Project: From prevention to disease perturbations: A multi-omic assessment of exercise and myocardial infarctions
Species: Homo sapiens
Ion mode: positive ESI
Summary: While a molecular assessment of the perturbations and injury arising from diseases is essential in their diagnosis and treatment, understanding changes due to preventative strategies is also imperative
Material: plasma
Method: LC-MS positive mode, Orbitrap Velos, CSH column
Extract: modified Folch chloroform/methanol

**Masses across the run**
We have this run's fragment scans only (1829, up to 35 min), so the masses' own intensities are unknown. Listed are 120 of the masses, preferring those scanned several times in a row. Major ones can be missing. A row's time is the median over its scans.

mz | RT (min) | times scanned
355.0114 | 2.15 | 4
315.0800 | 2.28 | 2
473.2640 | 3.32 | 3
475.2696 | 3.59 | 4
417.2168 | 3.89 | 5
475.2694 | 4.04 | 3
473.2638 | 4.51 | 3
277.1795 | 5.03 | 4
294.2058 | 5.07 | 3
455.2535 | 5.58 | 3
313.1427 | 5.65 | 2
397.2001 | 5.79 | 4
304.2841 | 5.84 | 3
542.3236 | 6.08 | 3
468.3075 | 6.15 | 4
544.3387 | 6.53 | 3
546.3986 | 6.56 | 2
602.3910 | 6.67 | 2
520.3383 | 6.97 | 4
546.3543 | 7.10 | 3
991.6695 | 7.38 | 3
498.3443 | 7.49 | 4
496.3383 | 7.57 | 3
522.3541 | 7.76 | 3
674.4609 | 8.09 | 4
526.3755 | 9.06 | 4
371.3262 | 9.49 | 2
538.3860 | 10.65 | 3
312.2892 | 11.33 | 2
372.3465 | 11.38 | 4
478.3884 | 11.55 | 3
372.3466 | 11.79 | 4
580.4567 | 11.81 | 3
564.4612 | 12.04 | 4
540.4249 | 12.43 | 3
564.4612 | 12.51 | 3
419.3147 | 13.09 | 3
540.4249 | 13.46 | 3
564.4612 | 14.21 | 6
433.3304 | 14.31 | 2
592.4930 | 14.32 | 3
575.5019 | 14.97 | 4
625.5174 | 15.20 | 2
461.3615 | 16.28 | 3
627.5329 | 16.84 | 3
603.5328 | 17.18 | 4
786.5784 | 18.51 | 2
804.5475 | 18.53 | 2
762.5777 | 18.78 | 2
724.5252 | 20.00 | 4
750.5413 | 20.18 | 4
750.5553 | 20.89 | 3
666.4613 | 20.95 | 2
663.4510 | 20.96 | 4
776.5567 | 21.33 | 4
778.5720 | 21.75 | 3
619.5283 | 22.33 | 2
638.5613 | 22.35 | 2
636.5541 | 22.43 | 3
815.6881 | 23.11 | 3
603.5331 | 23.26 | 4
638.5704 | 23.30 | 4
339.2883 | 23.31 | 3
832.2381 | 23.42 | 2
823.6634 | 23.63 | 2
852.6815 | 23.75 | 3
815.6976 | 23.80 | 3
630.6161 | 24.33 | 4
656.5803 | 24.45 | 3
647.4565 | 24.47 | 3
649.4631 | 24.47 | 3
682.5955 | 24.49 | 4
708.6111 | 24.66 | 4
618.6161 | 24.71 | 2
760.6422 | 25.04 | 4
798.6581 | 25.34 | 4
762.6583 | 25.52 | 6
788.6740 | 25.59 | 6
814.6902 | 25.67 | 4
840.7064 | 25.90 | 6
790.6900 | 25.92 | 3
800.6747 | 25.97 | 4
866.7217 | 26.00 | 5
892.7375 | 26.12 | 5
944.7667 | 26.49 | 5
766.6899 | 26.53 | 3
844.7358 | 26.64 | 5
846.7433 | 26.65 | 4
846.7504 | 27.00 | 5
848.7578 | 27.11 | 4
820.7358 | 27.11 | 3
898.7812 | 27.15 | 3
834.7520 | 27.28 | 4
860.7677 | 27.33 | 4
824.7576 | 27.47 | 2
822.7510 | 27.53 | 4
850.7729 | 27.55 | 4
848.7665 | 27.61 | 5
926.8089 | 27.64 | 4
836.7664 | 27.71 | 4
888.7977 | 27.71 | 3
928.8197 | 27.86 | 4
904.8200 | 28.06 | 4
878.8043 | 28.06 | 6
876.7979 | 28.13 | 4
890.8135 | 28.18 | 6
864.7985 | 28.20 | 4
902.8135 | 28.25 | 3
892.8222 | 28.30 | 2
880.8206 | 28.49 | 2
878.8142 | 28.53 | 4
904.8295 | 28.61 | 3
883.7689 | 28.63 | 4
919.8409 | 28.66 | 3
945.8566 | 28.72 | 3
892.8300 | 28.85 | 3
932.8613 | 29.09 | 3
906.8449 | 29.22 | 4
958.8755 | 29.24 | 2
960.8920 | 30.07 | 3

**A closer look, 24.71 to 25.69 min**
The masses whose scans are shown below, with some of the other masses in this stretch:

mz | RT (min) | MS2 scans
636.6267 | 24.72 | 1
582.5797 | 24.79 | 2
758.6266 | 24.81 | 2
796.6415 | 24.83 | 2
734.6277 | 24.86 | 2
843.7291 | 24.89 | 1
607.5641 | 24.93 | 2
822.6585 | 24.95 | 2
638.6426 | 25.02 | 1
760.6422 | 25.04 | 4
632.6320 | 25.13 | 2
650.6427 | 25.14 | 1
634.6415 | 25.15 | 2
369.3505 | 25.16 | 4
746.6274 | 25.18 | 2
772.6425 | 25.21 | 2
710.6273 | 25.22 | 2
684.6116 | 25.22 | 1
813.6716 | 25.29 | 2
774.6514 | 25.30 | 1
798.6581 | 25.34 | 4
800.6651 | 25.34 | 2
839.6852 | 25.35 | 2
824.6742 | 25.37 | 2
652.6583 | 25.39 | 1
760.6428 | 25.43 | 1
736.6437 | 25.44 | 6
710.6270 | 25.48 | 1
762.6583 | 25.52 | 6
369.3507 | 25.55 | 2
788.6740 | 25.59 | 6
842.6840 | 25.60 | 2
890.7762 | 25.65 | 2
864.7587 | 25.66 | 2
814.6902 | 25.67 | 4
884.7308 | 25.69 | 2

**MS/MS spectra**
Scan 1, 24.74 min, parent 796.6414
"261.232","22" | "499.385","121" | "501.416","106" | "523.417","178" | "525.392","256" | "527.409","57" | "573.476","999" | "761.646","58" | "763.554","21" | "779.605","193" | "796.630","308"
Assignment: The ion is C50H86NO6+. Likely class: Glycerolipids.
Fragment ions:
573.476: C36H63NO4+•
527.409: C34H55O4+
525.392: C34H53O4+
501.416: C29H57O6+

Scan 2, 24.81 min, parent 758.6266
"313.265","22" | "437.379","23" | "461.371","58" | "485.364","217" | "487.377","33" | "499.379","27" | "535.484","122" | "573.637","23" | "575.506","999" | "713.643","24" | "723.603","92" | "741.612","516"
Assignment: Ion formula probably C47H84NO6+. This scan alone may not settle the call.

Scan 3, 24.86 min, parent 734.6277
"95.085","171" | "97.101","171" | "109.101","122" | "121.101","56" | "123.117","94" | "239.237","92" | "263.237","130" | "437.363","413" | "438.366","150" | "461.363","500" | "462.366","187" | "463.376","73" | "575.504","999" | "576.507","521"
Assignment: triacylglycerol; TG 42:3; C45H80O6; [M+NH4]+.
Fragment ions:
575.504: C37H67O4+
463.376: C29H51O4+
461.363: C29H49O4+
437.363: C27H49O4+
263.237: C18H31O+
239.237: C16H31O+
123.117: C9H15+
121.101: C9H13+
109.101: C8H13+
97.101: C7H13+
95.085: C7H11+

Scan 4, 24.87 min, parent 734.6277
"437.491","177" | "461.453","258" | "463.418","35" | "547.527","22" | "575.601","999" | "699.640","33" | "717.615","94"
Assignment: The ion is C45H84NO6+. Likely class: Glycerolipids. This scan alone may not settle the call.

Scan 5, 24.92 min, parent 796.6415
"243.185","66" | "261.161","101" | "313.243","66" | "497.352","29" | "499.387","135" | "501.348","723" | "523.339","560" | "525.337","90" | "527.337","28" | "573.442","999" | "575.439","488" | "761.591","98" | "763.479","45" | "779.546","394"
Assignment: Ion formula probably C50H86NO6+. This scan alone may not settle the call.

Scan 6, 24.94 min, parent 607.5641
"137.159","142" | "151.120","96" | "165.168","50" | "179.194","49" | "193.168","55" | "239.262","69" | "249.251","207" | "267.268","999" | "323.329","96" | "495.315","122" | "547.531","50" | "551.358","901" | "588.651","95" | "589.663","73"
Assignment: The ion is C39H75O4+.

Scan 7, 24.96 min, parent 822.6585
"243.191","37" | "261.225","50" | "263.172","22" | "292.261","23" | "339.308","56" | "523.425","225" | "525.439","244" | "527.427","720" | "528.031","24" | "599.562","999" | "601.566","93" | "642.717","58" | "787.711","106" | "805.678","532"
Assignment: The ion is C52H88NO6+. Likely class: Glycerolipids. This scan alone may not settle the call.
Fragment ions:
523.425: C31H57NO5+•

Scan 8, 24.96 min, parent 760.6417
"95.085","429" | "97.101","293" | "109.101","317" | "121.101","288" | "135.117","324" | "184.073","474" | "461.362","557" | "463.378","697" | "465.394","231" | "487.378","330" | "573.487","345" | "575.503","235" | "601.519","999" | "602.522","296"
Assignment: [M+NH4]+ of TG 44:4, C47H82O6 (rule-based lipid annotation).
Fragment ions:
601.519: C39H69O4+
575.503: C37H67O4+
573.487: C37H65O4+
487.378: C31H51O4+
465.394: C29H53O4+
463.378: C29H51O4+
461.362: C29H49O4+
135.117: C10H15+
121.101: C9H13+
109.101: C8H13+
97.101: C7H13+
95.085: C7H11+

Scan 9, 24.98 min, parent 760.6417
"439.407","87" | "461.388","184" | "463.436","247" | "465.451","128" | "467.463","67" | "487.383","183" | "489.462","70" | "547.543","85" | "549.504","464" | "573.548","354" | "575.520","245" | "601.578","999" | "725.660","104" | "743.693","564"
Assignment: The ion is C47H86NO6+. This scan alone may not settle the call.

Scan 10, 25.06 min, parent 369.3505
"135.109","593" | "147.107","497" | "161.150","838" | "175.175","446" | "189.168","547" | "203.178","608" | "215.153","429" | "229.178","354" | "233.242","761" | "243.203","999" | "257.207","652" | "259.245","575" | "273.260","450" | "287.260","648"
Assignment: Ion formula probably C27H45+. This scan alone may not settle the call. Some main peaks are unassigned, so the spectrum may be mixed.

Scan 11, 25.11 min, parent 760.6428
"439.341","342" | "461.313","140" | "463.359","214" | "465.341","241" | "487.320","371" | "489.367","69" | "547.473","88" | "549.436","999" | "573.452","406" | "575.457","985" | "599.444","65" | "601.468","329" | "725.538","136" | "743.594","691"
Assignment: Ion formula probably C47H86NO6+.

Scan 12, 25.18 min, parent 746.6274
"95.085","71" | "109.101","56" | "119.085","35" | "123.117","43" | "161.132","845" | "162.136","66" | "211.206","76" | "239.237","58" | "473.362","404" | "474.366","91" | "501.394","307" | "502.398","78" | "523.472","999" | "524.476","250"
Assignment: Ion C46H84NO6+, likely [M+NH4]+ of C46H80O6; structure open. Likely class: Glycerolipids.
Chance of each structure for C46H80O6 [M+NH4]+:
CCCCCCCCCCCCCCCC(=O)OCC(COC(=O)CCCCCCCCCCCCC)OC(=O)C(C)c1ccc(CC(C)C)cc1 (in silico) 0.15
CCCCCCCCCCCCCCCC(=O)OCC(COC(=O)C(C)c1ccc(CC(C)C)cc1)OC(=O)CCCCCCCCCCCCC (in silico) 0.04
other 0.81
Fragment ions:
523.472: C33H63O4+
501.394: C32H53O4+
473.362: C30H49O4+
239.237: C16H31O+
211.206: C14H27O+
161.132: C12H17+
123.117: C9H15+
109.101: C8H13+
95.085: C7H11+

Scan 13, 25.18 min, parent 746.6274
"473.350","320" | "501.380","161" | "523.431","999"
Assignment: The ion is C46H84NO6+. This scan alone may not settle the call.

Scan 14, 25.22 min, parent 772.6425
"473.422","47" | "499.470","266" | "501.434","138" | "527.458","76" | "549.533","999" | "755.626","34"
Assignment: The ion is C48H86NO6+. This scan alone may not settle the call.

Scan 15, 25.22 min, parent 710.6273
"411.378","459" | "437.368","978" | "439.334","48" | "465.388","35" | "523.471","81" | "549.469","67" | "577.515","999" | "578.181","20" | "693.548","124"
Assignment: Ion formula probably C43H84NO6+.

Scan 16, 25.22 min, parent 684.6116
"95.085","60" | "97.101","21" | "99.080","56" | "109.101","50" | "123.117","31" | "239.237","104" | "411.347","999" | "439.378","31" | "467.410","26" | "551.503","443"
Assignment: Lipid: TG 38:0 (C41H78O6, [M+NH4]+).
Fragment ions:
551.503: C35H67O4+
411.347: C25H47O4+
239.237: C16H31O+
109.101: C8H13+
99.080: C6H11O+
95.085: C7H11+

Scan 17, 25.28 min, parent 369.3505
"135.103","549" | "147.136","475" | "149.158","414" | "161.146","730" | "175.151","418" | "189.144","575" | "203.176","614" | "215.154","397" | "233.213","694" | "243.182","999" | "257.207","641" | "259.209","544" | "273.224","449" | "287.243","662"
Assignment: Ion formula probably C27H45+. This scan alone may not settle the call. Some main peaks are unassigned, so the spectrum may be mixed.

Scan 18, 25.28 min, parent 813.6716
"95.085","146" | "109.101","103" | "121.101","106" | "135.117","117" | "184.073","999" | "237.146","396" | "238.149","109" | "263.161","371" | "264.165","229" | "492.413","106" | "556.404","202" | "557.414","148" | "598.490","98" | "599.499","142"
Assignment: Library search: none. No confident formula. Low-mass fragments fit 135.117 C10H15+, 121.101 C9H13+, 109.101 C8H13+, 95.085 C7H11+.

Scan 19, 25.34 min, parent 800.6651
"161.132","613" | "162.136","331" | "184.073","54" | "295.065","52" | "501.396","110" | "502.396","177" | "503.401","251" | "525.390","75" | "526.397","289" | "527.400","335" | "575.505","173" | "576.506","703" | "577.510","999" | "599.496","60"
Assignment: Ion formula probably C50H88NO6+. What was isolated is the M+2 isotope of that ion.

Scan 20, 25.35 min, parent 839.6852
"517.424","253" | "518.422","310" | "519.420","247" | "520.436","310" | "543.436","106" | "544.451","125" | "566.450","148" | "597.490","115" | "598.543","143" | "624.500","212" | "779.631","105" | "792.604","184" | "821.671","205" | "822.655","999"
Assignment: The ion is C52H91N2O6+. This ion alone may not settle the call.
Fragment ions:
779.631: C49H83N2O5+ loss of C3H8O
624.500: C40H66NO4+
597.490: C39H65O4+
543.436: C30H59N2O6+
520.436: C32H58NO4+
519.420: C36H55O2+
517.424: C33H57O4+

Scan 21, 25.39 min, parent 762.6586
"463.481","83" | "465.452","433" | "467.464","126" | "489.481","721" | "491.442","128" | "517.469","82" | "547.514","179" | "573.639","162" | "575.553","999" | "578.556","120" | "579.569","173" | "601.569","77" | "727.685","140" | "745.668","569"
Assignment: The ion is C47H88NO6+. This scan alone may not settle the call.

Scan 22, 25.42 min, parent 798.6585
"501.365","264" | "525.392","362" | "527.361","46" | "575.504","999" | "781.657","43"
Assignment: Ion formula probably C50H88NO6+.
Fragment ions:
575.504: C37H67O4+
525.392: C34H53O4+

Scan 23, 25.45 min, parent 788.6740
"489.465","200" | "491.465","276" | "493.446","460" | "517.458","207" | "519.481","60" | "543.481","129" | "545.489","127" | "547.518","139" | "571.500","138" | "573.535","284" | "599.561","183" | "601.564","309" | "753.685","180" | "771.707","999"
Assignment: Ion formula probably C49H90NO6+.

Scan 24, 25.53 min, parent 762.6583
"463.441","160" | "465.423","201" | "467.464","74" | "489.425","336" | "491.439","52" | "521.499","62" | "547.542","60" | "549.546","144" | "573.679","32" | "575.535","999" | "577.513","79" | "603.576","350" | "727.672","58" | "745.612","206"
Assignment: Ion formula probably C47H88NO6+. This scan alone may not settle the call.

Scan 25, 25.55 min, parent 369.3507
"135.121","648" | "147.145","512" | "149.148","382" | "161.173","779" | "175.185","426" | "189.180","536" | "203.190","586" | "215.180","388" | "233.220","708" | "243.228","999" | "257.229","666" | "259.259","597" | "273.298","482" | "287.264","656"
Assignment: Ion formula probably C27H45+. This scan alone may not settle the call. Some main peaks are unassigned, so the spectrum may be mixed.

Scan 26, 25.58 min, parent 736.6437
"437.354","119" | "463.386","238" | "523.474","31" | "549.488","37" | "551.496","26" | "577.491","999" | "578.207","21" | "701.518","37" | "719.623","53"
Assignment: Ion formula probably C45H86NO6+. Some main peaks are unassigned, so the spectrum may be mixed.

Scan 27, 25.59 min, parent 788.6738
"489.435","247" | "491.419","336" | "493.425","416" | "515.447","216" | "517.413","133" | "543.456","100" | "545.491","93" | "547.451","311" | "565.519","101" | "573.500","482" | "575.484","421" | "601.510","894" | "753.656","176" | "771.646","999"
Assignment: The ion is C49H90NO6+.

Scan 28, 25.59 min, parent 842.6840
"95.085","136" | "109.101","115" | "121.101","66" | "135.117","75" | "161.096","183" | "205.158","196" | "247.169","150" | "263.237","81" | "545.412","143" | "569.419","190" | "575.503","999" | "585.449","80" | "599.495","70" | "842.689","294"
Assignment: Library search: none. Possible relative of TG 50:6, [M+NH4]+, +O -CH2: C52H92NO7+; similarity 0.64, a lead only. No confident formula. Low-mass fragments fit 135.117 C10H15+, 121.101 C9H13+, 109.101 C8H13+, 95.085 C7H11+.

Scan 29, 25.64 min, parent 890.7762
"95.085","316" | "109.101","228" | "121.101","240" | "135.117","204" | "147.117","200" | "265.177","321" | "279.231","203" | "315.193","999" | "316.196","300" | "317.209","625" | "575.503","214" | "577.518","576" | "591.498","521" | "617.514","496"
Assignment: The ion is C55H104NO7+. Likely class: Glycerolipids.
Fragment ions:
617.514: C39H69O5+
591.498: C37H67O5+
577.518: C37H69O4+
575.503: C37H67O4+
279.231: C18H31O2+
147.117: C11H15+
135.117: C10H15+
121.101: C9H13+
109.101: C8H13+
95.085: C7H11+

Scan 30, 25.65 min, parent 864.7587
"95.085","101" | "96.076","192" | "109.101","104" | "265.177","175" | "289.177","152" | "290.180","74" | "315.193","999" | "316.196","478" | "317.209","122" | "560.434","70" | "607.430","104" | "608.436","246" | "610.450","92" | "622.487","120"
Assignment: Ion formula probably C53H102NO7+. This scan alone may not settle the call.

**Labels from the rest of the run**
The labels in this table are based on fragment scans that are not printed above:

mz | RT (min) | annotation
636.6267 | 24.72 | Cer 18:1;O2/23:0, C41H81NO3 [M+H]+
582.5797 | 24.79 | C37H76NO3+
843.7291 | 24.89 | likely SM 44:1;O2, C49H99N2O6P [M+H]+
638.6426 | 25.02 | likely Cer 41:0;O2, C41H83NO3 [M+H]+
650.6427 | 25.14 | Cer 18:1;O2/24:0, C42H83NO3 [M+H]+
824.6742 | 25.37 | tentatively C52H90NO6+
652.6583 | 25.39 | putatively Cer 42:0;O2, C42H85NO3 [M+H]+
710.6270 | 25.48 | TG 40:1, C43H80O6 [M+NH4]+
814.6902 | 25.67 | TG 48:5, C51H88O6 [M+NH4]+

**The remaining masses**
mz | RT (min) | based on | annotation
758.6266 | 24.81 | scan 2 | tentatively C47H84NO6+
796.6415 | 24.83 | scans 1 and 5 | C50H86NO6+
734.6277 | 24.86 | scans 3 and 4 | TG 42:3, C45H80O6 [M+NH4]+
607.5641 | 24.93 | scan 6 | probably C39H75O4+
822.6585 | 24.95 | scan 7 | probably C52H88NO6+
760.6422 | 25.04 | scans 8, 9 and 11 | TG 44:4, C47H82O6 [M+NH4]+
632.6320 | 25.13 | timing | probably [M+H-H2O]+ of the molecule that gives 650.6427 (Cer 18:1;O2/24:0)
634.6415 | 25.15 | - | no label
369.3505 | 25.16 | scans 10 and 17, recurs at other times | tentatively C27H45+ (the spectrum may be mixed) (perhaps background, or a peak's tail)
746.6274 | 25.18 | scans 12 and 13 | probably C46H80O6 [M+NH4]+
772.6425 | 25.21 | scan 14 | probably C48H86NO6+
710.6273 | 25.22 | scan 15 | tentatively C43H84NO6+
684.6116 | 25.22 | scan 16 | TG 38:0, C41H78O6 [M+NH4]+
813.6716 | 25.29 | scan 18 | no label
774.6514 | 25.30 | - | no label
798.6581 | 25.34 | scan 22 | tentatively C50H88NO6+
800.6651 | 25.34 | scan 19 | perhaps an isotope peak of C50H88NO6+
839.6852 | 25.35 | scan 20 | probably C52H91N2O6+
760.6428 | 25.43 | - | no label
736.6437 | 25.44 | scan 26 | tentatively C45H86NO6+ (the spectrum may be mixed)
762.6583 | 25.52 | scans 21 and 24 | probably C47H88NO6+
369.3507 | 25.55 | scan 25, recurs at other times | tentatively C27H45+ (the spectrum may be mixed) (perhaps background, or a peak's tail)
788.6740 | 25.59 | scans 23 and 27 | tentatively C49H90NO6+
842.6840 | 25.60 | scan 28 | no label
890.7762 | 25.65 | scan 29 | C55H104NO7+
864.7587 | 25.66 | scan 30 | tentatively C53H102NO7+
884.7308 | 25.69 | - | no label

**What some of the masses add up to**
- At 25.14 min, 2 masses probably come from one molecule, Cer 18:1;O2/24:0 (C42H83NO3): 650.6427 [M+H]+ and 632.6320 [M+H-H2O]+.